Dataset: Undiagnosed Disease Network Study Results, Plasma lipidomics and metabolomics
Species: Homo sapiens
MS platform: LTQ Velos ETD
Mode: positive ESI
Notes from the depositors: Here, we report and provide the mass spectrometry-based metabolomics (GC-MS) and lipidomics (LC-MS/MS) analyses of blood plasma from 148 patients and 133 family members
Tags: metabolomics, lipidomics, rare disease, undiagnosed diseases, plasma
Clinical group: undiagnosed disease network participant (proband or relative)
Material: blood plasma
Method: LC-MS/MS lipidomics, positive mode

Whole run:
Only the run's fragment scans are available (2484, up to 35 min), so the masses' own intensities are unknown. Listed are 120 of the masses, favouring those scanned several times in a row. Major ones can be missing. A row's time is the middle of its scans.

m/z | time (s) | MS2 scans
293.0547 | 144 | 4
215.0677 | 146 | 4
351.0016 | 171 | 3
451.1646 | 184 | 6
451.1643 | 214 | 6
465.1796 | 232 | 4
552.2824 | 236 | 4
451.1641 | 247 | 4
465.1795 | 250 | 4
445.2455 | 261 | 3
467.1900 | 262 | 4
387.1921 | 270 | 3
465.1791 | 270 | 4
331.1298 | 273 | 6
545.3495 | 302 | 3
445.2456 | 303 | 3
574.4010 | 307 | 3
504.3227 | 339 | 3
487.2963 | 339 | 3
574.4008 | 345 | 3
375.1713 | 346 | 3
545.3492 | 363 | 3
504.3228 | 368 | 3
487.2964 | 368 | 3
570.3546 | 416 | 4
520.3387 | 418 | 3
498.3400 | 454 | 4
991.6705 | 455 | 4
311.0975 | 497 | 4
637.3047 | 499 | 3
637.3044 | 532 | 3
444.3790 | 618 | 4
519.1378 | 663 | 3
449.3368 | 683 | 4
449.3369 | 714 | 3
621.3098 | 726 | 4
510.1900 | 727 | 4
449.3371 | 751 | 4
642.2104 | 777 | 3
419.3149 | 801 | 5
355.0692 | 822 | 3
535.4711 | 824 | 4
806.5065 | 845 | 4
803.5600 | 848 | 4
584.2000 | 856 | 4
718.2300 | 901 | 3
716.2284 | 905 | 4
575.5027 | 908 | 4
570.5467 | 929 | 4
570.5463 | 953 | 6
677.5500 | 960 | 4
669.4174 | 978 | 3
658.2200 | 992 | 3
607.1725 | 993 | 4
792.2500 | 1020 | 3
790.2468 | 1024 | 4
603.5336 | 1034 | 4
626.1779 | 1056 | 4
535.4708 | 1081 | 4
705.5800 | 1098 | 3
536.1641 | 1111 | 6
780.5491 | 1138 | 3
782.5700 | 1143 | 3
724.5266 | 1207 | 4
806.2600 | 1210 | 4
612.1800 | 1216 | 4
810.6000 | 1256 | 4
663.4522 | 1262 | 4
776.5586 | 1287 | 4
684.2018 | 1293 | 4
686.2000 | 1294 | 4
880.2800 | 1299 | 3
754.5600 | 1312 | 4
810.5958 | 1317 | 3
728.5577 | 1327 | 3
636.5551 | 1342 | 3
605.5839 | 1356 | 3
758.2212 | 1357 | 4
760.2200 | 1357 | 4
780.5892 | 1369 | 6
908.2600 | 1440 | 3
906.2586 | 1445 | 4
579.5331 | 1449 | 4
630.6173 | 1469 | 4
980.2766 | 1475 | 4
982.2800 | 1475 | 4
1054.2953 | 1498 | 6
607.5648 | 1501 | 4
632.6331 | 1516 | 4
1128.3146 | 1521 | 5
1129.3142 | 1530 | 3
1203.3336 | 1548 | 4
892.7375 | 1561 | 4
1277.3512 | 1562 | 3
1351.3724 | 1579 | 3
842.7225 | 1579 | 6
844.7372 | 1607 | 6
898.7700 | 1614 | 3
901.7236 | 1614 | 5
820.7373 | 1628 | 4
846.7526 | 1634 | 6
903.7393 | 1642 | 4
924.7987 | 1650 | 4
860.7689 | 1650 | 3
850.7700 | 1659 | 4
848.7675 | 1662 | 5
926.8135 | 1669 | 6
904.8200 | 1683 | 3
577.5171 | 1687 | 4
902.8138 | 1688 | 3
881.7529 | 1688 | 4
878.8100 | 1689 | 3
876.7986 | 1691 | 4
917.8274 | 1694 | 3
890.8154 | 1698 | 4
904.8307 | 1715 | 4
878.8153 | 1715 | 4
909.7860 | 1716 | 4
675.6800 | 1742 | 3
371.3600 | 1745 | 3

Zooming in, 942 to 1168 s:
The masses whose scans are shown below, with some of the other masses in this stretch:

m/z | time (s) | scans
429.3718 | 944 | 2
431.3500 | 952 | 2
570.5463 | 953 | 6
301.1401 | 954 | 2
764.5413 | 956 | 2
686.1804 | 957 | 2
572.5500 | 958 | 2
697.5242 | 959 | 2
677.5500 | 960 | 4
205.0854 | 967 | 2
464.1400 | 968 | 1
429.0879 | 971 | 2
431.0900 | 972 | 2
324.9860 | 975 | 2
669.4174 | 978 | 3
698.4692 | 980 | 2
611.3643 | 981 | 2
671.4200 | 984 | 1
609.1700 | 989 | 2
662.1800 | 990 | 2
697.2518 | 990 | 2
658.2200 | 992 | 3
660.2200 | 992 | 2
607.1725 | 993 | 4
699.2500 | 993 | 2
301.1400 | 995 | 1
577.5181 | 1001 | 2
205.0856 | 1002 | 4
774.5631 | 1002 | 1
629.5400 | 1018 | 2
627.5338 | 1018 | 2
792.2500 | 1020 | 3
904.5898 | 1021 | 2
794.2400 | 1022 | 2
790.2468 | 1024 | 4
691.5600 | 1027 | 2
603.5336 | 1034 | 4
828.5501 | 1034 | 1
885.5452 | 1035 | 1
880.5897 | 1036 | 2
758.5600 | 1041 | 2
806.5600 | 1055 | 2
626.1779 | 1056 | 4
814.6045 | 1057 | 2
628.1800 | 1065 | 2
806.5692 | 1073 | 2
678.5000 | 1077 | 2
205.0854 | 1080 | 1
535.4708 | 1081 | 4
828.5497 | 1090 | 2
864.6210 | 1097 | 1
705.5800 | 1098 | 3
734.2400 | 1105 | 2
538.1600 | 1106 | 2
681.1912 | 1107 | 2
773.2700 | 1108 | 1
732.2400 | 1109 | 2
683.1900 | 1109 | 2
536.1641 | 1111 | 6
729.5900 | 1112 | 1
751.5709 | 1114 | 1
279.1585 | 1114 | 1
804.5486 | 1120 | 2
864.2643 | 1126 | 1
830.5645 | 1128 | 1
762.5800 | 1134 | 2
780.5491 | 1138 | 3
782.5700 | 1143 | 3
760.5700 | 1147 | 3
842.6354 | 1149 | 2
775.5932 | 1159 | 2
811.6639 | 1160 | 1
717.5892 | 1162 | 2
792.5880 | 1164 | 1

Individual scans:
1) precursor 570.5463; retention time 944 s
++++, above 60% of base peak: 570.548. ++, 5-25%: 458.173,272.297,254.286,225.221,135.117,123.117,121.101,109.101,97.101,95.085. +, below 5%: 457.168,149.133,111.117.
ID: Small ions: 149.133 C11H17+, 135.117 C10H15+, 123.117 C9H15+, 121.101 C9H13+, 111.117 C8H15+, 109.101 C8H13+, 97.101 C7H13+, 95.085 C7H11+. Formula: undetermined. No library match.

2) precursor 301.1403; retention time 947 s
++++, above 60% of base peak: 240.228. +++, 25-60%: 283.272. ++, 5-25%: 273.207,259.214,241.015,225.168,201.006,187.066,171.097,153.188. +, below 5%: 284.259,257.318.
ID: Ion formula probably C16H22NaO4+. This scan alone may not settle the call.

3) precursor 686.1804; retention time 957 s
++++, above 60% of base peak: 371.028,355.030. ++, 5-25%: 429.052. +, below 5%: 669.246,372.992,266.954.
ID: Reads as siloxane background ion. This scan alone may not settle the call.

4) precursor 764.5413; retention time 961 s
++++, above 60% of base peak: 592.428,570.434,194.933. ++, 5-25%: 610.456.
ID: Ion formula probably C40H79NO10P+. This scan alone may not settle the call.
Peak formulas, by exact mass: 194.933 C3O8P+; 570.434 C32H60NO7+

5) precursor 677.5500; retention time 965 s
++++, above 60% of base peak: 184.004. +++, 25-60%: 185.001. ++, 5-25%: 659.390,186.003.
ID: Reads as inorganic or metal-containing ion. This scan alone may not settle the call.

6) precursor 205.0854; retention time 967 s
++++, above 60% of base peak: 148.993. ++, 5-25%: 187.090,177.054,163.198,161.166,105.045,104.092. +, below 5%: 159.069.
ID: Ion formula probably C12H13O3+. This scan alone may not settle the call. Much of the strong signal is not assigned to this ion.

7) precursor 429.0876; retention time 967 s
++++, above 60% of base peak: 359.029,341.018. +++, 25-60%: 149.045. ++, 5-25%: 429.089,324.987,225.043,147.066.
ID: Reads as siloxane background ion.

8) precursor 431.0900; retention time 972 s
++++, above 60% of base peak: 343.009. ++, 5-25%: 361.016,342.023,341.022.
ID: Reads as inorganic or metal-containing ion. This scan alone may not settle the call.

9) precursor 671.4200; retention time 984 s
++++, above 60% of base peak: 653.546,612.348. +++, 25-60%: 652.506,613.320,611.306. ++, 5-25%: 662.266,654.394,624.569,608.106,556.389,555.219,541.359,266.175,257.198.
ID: Neutral losses: NH3 to 654.394, C3H9N to 612.348. Formula: undetermined. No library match.

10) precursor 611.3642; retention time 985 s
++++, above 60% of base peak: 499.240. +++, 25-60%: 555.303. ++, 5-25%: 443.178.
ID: Ion formula probably C40H52O3P+.
Peak formulas, by exact mass: 443.178 C28H28O3P+; 499.240 C32H36O3P+; 555.303 C36H44O3P+ (C4H8 lost)
Possible structures for C40H51O3P [M+H]+ (probability): CC(C)(C)c1ccc(OP(Oc2ccc(-c3ccccc3)cc2)Oc2ccc(C(C)(C)C)cc2C(C)(C)C)c(C(C)(C)C)c1 (in silico) 0.10; none of these 0.90

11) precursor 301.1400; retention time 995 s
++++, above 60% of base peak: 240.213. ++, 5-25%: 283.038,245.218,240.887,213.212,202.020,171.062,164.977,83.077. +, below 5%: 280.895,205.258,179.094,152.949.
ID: Ion formula C16H22NaO4+; adduct and structure open. This ion alone may not settle the call.

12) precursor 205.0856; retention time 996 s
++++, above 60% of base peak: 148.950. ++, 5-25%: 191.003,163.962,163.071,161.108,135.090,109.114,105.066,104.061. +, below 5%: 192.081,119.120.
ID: Ion formula probably C12H13O3+. This scan alone may not settle the call. Much of the strong signal is not assigned to this ion.

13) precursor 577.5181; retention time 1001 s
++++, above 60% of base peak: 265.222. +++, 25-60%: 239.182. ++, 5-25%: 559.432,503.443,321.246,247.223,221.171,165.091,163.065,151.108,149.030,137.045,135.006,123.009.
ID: Ion formula C37H69O4+; adduct and structure open. This scan alone may not settle the call. Much of the strong signal is not assigned to this ion.

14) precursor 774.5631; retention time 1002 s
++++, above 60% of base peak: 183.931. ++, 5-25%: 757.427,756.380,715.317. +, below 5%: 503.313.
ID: Ion formula probably C42H81NO9P+. Much of the strong signal is not assigned to this ion.

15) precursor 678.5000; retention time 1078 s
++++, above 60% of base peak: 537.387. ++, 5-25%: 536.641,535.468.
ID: Ion formula probably C44H69ClNO2+. This scan alone may not settle the call.
Peak formulas, by exact mass: 537.387 C36H54ClO+

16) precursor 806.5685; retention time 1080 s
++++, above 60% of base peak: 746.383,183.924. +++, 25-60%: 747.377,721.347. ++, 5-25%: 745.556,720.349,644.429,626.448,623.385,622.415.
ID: Ion formula probably C46H81NO8P+. This scan alone may not settle the call. Much of the strong signal is not assigned to this ion.

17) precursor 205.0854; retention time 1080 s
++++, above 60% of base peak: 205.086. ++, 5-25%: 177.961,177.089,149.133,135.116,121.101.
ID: Ion formula probably C12H13O3+. This scan alone may not settle the call.

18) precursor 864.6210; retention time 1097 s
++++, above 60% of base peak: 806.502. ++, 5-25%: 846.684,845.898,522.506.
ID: Ion formula probably C46H88NO13+. The selected precursor is its M+2 isotope peak.

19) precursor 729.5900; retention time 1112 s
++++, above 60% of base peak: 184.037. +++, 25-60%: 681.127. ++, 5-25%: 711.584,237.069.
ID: Ion C41H82N2O6P+, likely [M+H]+ of C41H81N2O6P; structure open. Class: Sphingolipids.
Peak formulas, by exact mass: 184.037 C4H11NO5P+

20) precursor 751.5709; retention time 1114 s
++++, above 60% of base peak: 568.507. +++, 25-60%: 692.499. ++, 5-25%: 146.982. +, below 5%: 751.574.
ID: Elutes with scan 19, and the two masses fit one molecule, C41H81N2O6P, as [M+H]+ there and [M+Na]+ here. [M+Na]+ of SM 36:2;O2, C41H81N2O6P.
Peak formulas, by exact mass: 146.982 C2H5NaO4P+; 692.499 C38H72NNaO6P+ (C3H9N lost); 751.574 C41H81N2NaO6P+ precursor

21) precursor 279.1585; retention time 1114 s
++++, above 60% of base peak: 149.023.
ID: Ion C16H23O4+, likely [M+H]+ of C16H22O4; structure open. Class: Benzene and substituted derivatives.
Peak formulas, by exact mass: 149.023 C8H5O3+
Possible structures for C16H22O4 [M+H]+ (probability): Dibutyl phthalate, CCCCOC(=O)c1ccccc1C(=O)OCCCC 0.27; Diisobutyl phthalate, CC(C)COC(=O)c1ccccc1C(=O)OCC(C)C 0.07; Octyl hydrogen phthalate, CCCCCCCCOC(=O)c1ccccc1C(=O)O 0.05; none of these 0.61

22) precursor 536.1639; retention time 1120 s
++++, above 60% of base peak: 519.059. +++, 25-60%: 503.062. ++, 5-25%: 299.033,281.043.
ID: Reads as siloxane background ion. This scan alone may not settle the call.

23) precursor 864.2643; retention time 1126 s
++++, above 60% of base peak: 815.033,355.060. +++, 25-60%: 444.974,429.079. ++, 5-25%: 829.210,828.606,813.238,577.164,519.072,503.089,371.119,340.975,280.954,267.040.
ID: Reads as siloxane background ion. This scan alone may not settle the call.

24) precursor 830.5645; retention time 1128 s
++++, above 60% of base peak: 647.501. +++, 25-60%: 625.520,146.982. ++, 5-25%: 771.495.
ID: Ion C46H82NNaO8P+, likely [M+Na]+ of C46H82NO8P; structure open. Class: Glycerophospholipids.
Peak formulas, by exact mass: 146.982 C2H5NaO4P+; 625.520 C41H69O4+; 771.495 C43H73NaO8P+ (C3H9N lost)

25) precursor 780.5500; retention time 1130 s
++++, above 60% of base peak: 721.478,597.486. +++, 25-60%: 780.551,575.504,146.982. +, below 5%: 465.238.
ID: Ion C42H80NNaO8P+, likely [M+Na]+ of C42H80NO8P; structure open.
Peak formulas, by exact mass: 146.982 C2H5NaO4P+; 465.238 C23H39NaO6P+; 575.504 C37H67O4+; 721.478 C39H71NaO8P+ (C3H9N lost); 780.551 C42H80NNaO8P+ precursor

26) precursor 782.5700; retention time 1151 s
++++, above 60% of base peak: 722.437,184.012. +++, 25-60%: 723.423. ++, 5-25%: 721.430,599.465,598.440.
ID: Ion formula probably C44H81NO8P+. Much of the strong signal is not assigned to this ion.

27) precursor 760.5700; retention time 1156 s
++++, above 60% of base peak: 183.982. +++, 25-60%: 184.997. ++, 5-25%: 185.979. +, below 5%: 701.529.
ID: Ion formula probably C45H78NO8+. This scan alone may not settle the call. Much of the strong signal is not assigned to this ion.

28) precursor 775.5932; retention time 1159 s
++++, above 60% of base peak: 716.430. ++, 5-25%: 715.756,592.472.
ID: Ion formula probably C42H84N2O8P+. Much of the strong signal is not assigned to this ion.

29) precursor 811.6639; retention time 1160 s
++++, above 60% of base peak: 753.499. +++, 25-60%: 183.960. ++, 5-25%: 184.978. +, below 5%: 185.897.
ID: Ion formula probably C47H92N2O6P+. This scan alone may not settle the call. Much of the strong signal is not assigned to this ion.

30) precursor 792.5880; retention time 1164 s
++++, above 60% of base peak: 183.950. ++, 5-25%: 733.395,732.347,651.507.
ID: Ion formula probably C46H83NO7P+. Much of the strong signal is not assigned to this ion.

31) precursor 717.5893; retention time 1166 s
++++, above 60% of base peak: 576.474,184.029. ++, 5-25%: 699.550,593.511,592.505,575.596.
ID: Likely the lipid SM 35:1;O2 (C40H81N2O6P, [M+H]+). This scan alone may not settle the call.
Peak formulas, by exact mass: 184.029 C8H9O3P+•; 576.474 C32H67NO5P+; 592.505 C33H71NO5P+

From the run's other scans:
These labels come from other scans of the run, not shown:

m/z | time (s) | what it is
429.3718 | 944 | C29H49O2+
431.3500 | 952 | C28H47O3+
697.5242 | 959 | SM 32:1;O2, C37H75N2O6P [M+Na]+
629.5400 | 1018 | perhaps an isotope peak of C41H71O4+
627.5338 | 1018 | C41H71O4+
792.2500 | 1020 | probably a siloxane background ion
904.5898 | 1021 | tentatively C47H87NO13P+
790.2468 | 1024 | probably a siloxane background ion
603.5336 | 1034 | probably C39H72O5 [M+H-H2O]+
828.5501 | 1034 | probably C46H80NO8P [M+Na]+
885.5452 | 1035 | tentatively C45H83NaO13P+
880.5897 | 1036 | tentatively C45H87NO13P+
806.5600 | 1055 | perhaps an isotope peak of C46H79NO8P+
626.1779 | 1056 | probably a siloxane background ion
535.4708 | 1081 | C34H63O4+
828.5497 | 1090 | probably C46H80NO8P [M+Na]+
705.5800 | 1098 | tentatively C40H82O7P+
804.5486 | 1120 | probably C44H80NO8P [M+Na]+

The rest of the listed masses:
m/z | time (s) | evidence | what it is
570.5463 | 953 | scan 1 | unassigned
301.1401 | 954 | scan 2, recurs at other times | tentatively C16H22NaO4+ (perhaps background, or a peak's tail)
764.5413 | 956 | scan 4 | tentatively C40H79NO10P+
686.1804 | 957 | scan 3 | probably a siloxane background ion
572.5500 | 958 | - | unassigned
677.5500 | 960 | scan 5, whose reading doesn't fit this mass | unassigned
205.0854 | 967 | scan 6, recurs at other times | tentatively C12H13O3+ (the spectrum may be mixed) (perhaps background, or a peak's tail)
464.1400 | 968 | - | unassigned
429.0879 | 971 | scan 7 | probably a siloxane background ion
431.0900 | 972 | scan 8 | probably an inorganic or metal-containing ion
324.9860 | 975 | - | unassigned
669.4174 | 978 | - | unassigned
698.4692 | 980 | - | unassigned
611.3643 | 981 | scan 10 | tentatively C40H52O3P+
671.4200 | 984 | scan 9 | unassigned
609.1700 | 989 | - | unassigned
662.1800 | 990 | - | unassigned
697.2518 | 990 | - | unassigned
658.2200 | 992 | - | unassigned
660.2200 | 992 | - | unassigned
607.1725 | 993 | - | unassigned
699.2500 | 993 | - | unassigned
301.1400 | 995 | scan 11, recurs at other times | probably C16H22NaO4+ (perhaps background, or a peak's tail)
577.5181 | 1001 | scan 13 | probably C37H69O4+ (the spectrum may be mixed)
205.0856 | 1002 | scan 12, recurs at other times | tentatively C12H13O3+ (the spectrum may be mixed) (perhaps background, or a peak's tail)
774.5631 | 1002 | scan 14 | tentatively C42H81NO9P+ (the spectrum may be mixed)
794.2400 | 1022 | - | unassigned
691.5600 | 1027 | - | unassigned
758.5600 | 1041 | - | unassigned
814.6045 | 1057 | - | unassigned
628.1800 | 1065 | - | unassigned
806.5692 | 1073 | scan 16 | tentatively C46H81NO8P+ (the spectrum may be mixed)
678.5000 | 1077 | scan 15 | tentatively C44H69ClNO2+
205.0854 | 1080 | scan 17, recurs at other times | tentatively C12H13O3+ (perhaps background, or a peak's tail)
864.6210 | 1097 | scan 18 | perhaps an isotope peak of C46H88NO13+
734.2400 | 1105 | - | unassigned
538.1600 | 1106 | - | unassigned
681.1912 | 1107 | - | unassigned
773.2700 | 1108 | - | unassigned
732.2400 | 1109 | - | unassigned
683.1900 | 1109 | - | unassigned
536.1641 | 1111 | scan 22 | probably a siloxane background ion
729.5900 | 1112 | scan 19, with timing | probably [M+H]+ of the molecule that gives 751.5709 (SM 36:2;O2)
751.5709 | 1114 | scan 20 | SM 36:2;O2, C41H81N2O6P [M+Na]+
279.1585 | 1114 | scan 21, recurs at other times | probably C16H22O4 [M+H]+ (perhaps background, or a peak's tail)
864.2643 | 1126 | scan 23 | probably a siloxane background ion
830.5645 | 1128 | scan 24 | probably C46H82NO8P [M+Na]+
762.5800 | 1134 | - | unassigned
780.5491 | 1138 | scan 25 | probably C42H80NO8P [M+Na]+
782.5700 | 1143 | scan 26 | tentatively C44H81NO8P+ (the spectrum may be mixed)
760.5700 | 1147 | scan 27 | tentatively C45H78NO8+ (the spectrum may be mixed)
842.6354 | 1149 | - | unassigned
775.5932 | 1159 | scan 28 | tentatively C42H84N2O8P+ (the spectrum may be mixed)
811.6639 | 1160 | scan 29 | tentatively C47H92N2O6P+ (the spectrum may be mixed)
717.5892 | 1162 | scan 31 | likely SM 35:1;O2, C40H81N2O6P [M+H]+
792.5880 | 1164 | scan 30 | tentatively C46H83NO7P+ (the spectrum may be mixed)

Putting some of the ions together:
- At 1114 s, 2 masses probably come from one molecule, SM 36:2;O2 (C41H81N2O6P): 751.5709 [M+Na]+ and 729.5900 [M+H]+.